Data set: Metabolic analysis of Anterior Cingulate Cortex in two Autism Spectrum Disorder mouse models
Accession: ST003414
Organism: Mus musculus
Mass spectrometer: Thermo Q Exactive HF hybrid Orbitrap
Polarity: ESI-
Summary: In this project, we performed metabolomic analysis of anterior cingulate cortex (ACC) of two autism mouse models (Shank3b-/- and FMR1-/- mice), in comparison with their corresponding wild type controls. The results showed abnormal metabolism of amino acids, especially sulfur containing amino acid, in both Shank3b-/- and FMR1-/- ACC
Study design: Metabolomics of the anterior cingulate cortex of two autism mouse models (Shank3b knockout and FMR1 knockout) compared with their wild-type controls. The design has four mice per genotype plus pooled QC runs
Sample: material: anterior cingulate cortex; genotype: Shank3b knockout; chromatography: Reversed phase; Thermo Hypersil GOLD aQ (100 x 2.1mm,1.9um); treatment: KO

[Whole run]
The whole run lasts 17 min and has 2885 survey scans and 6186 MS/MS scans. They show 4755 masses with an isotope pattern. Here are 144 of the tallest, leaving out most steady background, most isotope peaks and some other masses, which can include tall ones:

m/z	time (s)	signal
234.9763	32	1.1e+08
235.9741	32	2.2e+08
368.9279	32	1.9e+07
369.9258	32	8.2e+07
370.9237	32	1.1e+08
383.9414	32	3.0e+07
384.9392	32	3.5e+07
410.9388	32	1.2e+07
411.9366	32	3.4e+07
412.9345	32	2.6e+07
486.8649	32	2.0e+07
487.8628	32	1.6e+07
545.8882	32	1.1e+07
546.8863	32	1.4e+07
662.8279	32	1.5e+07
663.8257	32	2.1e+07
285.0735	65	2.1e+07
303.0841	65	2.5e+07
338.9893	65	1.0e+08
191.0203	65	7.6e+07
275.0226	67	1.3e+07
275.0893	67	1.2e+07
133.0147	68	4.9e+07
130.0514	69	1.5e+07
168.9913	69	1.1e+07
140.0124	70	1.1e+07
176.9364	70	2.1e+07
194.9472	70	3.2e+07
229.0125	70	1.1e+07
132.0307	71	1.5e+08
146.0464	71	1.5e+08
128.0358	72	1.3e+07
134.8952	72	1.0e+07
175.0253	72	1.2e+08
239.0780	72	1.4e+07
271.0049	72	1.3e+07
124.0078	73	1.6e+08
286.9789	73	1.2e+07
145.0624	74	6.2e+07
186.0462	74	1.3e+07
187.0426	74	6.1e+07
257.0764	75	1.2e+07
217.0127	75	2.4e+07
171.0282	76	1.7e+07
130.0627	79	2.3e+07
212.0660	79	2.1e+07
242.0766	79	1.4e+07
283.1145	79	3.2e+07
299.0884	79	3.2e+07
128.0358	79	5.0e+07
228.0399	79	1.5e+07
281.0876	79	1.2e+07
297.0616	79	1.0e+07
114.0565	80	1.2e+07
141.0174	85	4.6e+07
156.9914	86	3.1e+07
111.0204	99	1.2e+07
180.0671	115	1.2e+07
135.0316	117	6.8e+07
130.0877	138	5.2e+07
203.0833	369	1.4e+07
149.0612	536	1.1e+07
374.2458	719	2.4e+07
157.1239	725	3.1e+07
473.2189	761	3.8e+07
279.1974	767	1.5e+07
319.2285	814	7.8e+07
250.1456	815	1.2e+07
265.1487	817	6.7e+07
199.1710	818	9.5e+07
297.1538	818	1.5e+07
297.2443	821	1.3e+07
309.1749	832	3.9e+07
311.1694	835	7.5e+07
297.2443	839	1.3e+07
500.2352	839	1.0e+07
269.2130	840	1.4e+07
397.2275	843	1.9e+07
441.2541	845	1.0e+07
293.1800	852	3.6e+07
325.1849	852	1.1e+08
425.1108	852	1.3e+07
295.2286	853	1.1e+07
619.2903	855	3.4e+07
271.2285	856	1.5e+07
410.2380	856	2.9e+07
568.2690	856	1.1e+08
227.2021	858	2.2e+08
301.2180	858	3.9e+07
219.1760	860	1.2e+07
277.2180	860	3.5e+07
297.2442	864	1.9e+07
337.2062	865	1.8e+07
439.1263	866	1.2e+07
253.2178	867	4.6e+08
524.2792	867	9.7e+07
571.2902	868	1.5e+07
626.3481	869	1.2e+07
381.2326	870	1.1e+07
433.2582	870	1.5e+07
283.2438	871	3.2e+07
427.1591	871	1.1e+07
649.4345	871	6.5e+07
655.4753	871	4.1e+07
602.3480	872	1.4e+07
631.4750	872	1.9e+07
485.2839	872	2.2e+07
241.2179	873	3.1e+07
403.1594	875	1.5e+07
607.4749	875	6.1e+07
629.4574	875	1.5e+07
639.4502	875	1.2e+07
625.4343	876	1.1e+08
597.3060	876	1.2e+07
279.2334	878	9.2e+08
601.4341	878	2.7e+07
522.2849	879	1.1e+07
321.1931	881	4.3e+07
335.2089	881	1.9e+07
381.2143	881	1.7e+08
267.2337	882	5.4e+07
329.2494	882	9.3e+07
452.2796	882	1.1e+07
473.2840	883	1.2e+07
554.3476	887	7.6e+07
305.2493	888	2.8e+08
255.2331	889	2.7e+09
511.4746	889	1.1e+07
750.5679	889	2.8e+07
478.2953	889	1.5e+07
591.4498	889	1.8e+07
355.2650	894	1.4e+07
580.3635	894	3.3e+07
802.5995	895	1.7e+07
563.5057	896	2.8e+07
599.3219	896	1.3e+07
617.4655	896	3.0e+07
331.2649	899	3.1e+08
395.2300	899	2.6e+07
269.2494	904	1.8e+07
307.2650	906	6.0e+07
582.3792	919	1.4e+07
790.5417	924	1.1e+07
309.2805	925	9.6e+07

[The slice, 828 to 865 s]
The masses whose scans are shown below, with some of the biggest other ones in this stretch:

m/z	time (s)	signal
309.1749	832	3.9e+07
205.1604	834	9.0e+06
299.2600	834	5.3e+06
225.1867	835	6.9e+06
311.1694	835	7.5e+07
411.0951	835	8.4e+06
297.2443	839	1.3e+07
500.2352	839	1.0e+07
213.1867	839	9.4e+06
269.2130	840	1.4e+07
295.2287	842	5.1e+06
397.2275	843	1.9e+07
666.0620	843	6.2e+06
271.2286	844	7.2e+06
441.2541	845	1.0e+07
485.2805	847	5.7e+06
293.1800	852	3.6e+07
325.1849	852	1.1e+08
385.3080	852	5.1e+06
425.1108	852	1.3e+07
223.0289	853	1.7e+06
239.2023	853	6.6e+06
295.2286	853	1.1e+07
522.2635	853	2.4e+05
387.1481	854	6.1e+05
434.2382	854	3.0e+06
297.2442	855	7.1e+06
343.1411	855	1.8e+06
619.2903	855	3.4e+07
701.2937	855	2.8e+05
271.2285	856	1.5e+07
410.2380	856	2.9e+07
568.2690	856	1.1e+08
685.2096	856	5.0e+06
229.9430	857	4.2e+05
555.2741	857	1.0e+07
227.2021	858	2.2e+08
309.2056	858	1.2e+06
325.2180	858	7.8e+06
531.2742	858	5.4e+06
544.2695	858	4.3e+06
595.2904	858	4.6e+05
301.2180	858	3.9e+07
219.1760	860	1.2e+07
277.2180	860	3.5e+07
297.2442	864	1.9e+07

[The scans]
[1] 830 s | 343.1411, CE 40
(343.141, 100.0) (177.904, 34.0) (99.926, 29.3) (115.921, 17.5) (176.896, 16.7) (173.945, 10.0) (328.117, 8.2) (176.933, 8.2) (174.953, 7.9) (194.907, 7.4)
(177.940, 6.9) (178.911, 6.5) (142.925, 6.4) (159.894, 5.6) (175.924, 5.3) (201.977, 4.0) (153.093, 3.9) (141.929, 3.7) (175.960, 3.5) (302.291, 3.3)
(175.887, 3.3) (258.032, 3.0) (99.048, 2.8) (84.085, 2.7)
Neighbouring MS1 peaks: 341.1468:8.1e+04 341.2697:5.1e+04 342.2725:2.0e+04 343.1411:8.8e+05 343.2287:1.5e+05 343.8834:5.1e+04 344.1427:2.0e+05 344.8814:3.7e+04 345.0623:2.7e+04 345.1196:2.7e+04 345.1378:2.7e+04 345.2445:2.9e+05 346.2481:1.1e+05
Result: Likely metal adduct ion. Confidence 0.76.

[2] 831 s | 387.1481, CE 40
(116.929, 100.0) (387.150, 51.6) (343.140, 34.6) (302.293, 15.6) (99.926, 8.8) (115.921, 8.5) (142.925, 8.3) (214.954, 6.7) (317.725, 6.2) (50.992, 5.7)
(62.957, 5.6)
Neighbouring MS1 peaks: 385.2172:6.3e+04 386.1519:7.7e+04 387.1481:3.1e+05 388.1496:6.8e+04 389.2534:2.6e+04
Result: Reads as iron adduct ion (FeC17H31O6-). Confidence 0.52.

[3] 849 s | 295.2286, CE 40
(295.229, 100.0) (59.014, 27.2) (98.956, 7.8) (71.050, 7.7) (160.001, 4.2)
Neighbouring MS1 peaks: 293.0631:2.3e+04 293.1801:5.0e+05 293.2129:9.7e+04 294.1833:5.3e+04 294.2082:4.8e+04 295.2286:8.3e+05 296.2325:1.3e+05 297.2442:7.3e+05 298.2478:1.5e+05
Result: Ion formula C18H31O3-; adduct and structure open. Confidence 0.99.
Fragment ions:
- 59.014 = C2H3O2-
- 71.050 = C4H7O-
- 295.229 = C18H31O3- (precursor)

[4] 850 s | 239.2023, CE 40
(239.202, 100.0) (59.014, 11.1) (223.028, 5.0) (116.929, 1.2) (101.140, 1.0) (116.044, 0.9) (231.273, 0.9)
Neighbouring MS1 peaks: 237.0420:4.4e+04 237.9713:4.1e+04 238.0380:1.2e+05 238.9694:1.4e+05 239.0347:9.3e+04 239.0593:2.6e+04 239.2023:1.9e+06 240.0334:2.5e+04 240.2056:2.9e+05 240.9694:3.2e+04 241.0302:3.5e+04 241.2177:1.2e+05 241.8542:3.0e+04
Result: Ion formula C15H27O2-; adduct and structure open. Confidence 0.99.
Fragment ions:
- 59.014 = C2H3O2-
- 239.202 = C15H27O2- (precursor)

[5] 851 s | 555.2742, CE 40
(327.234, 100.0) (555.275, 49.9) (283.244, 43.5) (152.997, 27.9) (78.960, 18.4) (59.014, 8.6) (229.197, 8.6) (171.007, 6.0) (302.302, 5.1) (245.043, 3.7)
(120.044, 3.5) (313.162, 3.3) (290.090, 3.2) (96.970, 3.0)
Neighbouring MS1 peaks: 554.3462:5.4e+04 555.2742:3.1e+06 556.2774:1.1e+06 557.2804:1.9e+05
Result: lysophosphatidylglycerol; LPG 22:6; C28H45O9P; [M-H]-.
Fragment ions:
- 59.014 = C2H3O2-
- 78.960 = O3P-
- 152.997 = C3H6O5P-
- 171.007 = C3H8O6P-
- 229.197 = C17H25-
- 283.244 = C21H31-
- 327.234 = C22H31O2-
- 555.275 = C28H44O9P- (precursor)

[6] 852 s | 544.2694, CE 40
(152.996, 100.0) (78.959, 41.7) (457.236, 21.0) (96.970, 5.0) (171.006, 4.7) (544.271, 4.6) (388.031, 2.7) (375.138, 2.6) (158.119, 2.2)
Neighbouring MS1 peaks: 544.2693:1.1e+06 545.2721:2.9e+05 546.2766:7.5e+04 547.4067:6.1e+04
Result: Ion formula C26H43NO9P-; adduct and structure open. Confidence 1.00. Likely class: Glycerophospholipids.
Fragment ions:
- 78.959 = O3P-
- 96.970 = H2O4P-
- 152.996 = C3H6O5P-
- 171.006 = C3H8O6P-
- 544.271 = C26H43NO9P- (precursor)

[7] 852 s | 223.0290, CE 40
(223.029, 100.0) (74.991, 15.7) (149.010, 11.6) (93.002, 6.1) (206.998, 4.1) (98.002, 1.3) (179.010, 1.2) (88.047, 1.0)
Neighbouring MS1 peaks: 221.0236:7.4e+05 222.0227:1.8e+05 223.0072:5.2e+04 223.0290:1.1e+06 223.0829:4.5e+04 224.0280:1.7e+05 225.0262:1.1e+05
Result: Ranked ion formulas (unconfirmed): C7H11O6S- 0.47.

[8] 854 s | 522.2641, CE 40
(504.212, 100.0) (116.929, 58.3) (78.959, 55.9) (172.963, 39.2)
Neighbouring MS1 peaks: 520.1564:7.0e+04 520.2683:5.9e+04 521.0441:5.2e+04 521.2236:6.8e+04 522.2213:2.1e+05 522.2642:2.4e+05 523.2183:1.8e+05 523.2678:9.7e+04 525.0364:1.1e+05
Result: Ion formula probably C27H41NO7P-. This ion alone may not settle the call. Some main peaks are unassigned, so the spectrum may be mixed.

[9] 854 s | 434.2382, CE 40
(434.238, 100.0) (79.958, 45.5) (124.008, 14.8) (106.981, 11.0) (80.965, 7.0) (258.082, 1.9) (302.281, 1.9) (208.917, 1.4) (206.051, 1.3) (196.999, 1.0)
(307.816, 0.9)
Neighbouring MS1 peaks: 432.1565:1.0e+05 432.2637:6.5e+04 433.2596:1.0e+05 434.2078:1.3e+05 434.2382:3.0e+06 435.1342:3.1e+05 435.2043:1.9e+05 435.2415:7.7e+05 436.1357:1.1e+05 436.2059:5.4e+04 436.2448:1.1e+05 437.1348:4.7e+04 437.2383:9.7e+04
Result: Tentatively the lipid FA 22:6 amide of taurine (C24H37NO4S, [M-H]-). Confidence 0.78.
Fragment ions:
- 80.965 = HO3S-
- 106.981 = C2H3O3S-
- 124.008 = C2H6NO3S-
- 258.082 = C11H16NO4S-
- 434.238 = C24H36NO4S- (precursor)

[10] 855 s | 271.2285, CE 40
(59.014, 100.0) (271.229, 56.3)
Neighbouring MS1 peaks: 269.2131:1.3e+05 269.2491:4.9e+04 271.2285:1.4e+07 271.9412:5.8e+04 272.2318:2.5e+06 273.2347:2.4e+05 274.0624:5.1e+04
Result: Ion formula C16H31O3-; adduct and structure open. Confidence 0.98. Likely class: Fatty Acyls. This scan alone may not settle the call.
Fragment ions:
- 59.014 = C2H3O2-
- 271.229 = C16H31O3- (precursor)

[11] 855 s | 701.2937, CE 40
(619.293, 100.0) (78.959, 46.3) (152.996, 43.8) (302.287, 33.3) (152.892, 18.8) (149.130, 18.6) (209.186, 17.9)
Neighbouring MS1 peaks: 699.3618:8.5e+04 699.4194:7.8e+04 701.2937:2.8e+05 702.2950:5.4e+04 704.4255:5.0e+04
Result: Ranked ion formulas (unconfirmed): C39H43ClFN4O5- 0.17.

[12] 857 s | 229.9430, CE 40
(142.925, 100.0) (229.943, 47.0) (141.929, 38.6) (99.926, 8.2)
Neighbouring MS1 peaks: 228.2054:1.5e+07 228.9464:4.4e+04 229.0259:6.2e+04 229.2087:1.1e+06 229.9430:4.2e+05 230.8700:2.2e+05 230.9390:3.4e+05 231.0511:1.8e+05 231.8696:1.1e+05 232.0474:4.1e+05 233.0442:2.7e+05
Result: Likely inorganic or metal-containing ion. Confidence 0.80. The spectrum may be mixed.

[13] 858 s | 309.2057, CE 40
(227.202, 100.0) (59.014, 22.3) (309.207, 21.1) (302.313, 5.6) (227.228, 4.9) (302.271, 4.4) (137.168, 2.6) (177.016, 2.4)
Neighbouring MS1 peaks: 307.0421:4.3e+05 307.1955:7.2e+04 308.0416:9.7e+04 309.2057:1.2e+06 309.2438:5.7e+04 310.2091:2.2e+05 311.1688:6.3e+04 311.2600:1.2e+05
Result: Likely formula C15H30O2 ([M-H+HCOONa]-, ion C16H30NaO4-). This ion alone may not settle the call. Confidence 0.91.
Fragment ions:
- 59.014 = C2H3O2-
- 227.202 = C14H27O2- (C2H3NaO2 lost)
- 309.207 = C16H30NaO4- (precursor)

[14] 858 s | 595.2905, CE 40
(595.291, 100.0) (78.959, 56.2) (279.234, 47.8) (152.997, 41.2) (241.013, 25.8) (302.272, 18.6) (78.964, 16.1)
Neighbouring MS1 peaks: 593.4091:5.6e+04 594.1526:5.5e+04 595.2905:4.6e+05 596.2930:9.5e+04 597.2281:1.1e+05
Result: Level 3: LPI 18:2 | C27H49O12P | [M-H]-.
Fragment ions:
- 78.959 = O3P-
- 152.997 = C3H6O5P-
- 241.013 = C6H10O8P-
- 279.234 = C18H31O2-
- 595.291 = C27H48O12P- (precursor)

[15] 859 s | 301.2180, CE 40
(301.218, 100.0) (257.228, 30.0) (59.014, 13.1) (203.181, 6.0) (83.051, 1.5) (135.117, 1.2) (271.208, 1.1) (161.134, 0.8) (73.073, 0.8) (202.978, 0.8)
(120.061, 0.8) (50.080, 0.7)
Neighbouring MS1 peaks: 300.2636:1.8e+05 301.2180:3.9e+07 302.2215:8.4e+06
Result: Lipid FA 20:5 (C20H30O2, [M-H]-); chains and positions are not fixed. Confidence 0.91.
Fragment ions:
- 59.014 = C2H3O2-
- 83.051 = C5H7O-
- 135.117 = C10H15-
- 203.181 = C15H23- (C5H6O2 lost)
- 257.228 = C19H29- (CO2 lost)
- 301.218 = C20H29O2- (precursor)

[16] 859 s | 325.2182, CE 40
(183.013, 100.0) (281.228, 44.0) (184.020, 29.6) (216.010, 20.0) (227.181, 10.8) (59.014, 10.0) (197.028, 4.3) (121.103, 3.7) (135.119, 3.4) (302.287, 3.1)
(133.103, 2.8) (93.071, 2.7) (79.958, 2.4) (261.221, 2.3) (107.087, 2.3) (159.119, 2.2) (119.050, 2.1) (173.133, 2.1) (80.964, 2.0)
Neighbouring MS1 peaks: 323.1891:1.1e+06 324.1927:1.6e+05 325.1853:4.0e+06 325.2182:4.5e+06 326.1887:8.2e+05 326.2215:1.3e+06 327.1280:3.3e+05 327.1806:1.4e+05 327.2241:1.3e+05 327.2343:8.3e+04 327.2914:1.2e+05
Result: Losses from the precursor: CO2 to 281.228.

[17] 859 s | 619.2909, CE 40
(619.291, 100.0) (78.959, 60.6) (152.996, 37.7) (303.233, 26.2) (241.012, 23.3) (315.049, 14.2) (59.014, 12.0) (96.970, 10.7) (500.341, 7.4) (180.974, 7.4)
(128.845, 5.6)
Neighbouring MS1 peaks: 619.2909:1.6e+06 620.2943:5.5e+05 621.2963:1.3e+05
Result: [M-H]- of LPI 20:4, C29H49O12P (rule-based lipid annotation).
Fragment ions:
- 59.014 = C2H3O2-
- 78.959 = O3P-
- 96.970 = H2O4P-
- 152.996 = C3H6O5P-
- 241.012 = C6H10O8P-
- 315.049 = C9H16O10P-
- 619.291 = C29H48O12P- (precursor)

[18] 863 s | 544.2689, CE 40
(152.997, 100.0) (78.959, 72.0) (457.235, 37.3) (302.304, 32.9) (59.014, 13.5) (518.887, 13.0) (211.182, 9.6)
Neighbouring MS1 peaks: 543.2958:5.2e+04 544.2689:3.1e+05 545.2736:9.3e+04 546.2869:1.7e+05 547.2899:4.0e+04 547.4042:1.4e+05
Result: Lipid LPS 20:4 (C26H44NO9P, [M-H]-); chains and positions are not fixed. Confidence 0.92.
Fragment ions:
- 59.014 = C2H3O2-
- 78.959 = O3P-
- 152.997 = C3H6O5P-

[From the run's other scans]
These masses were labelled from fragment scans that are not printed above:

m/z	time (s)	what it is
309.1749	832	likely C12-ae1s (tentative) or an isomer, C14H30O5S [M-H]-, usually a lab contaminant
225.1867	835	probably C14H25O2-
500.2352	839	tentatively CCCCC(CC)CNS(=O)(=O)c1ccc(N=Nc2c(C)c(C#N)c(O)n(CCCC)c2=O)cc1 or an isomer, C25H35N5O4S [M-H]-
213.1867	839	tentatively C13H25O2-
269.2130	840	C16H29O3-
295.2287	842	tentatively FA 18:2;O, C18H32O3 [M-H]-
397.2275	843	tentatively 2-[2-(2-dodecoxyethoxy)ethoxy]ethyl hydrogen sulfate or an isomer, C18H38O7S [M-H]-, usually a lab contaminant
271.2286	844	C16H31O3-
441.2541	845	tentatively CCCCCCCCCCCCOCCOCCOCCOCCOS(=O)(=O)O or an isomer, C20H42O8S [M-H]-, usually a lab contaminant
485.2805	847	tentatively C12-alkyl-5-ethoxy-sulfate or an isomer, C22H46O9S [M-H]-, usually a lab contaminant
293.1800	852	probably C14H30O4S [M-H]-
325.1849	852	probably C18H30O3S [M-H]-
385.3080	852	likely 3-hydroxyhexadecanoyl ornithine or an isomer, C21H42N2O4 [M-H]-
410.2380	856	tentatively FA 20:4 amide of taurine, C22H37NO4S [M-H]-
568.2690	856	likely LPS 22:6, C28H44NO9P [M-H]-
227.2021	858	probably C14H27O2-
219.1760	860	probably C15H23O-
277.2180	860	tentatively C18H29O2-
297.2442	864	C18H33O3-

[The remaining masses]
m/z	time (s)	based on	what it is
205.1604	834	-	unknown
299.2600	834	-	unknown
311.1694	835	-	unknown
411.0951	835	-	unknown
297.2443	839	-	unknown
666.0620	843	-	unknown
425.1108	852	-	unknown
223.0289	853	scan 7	unknown
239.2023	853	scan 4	C15H27O2-
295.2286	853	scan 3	C18H31O3-
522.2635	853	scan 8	tentatively C27H41NO7P- (the spectrum may be mixed)
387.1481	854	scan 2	probably an iron adduct ion
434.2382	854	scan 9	tentatively FA 22:6 amide of taurine, C24H37NO4S [M-H]-
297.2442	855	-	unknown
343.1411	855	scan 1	probably a metal adduct ion
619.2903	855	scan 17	LPI 20:4, C29H49O12P [M-H]-
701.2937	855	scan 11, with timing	probably [M-H+CH3COONa]- of the molecule that gives 619.2903 (LPI 20:4)
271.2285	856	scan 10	probably C16H31O3-
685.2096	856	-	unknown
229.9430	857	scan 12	probably an inorganic or metal-containing ion
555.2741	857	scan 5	LPG 22:6, C28H45O9P [M-H]-
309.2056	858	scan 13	probably C15H30O2 [M-H+HCOONa]-
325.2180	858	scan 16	unknown
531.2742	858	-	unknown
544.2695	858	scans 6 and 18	LPS 20:4, C26H44NO9P [M-H]-
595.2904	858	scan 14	LPI 18:2, C27H49O12P [M-H]-
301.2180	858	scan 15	FA 20:5, C20H30O2 [M-H]-

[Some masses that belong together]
- At 855 s, 2 masses probably come from one molecule, LPI 20:4 (C29H49O12P): 619.2903 [M-H]- and 701.2937 [M-H+CH3COONa]-.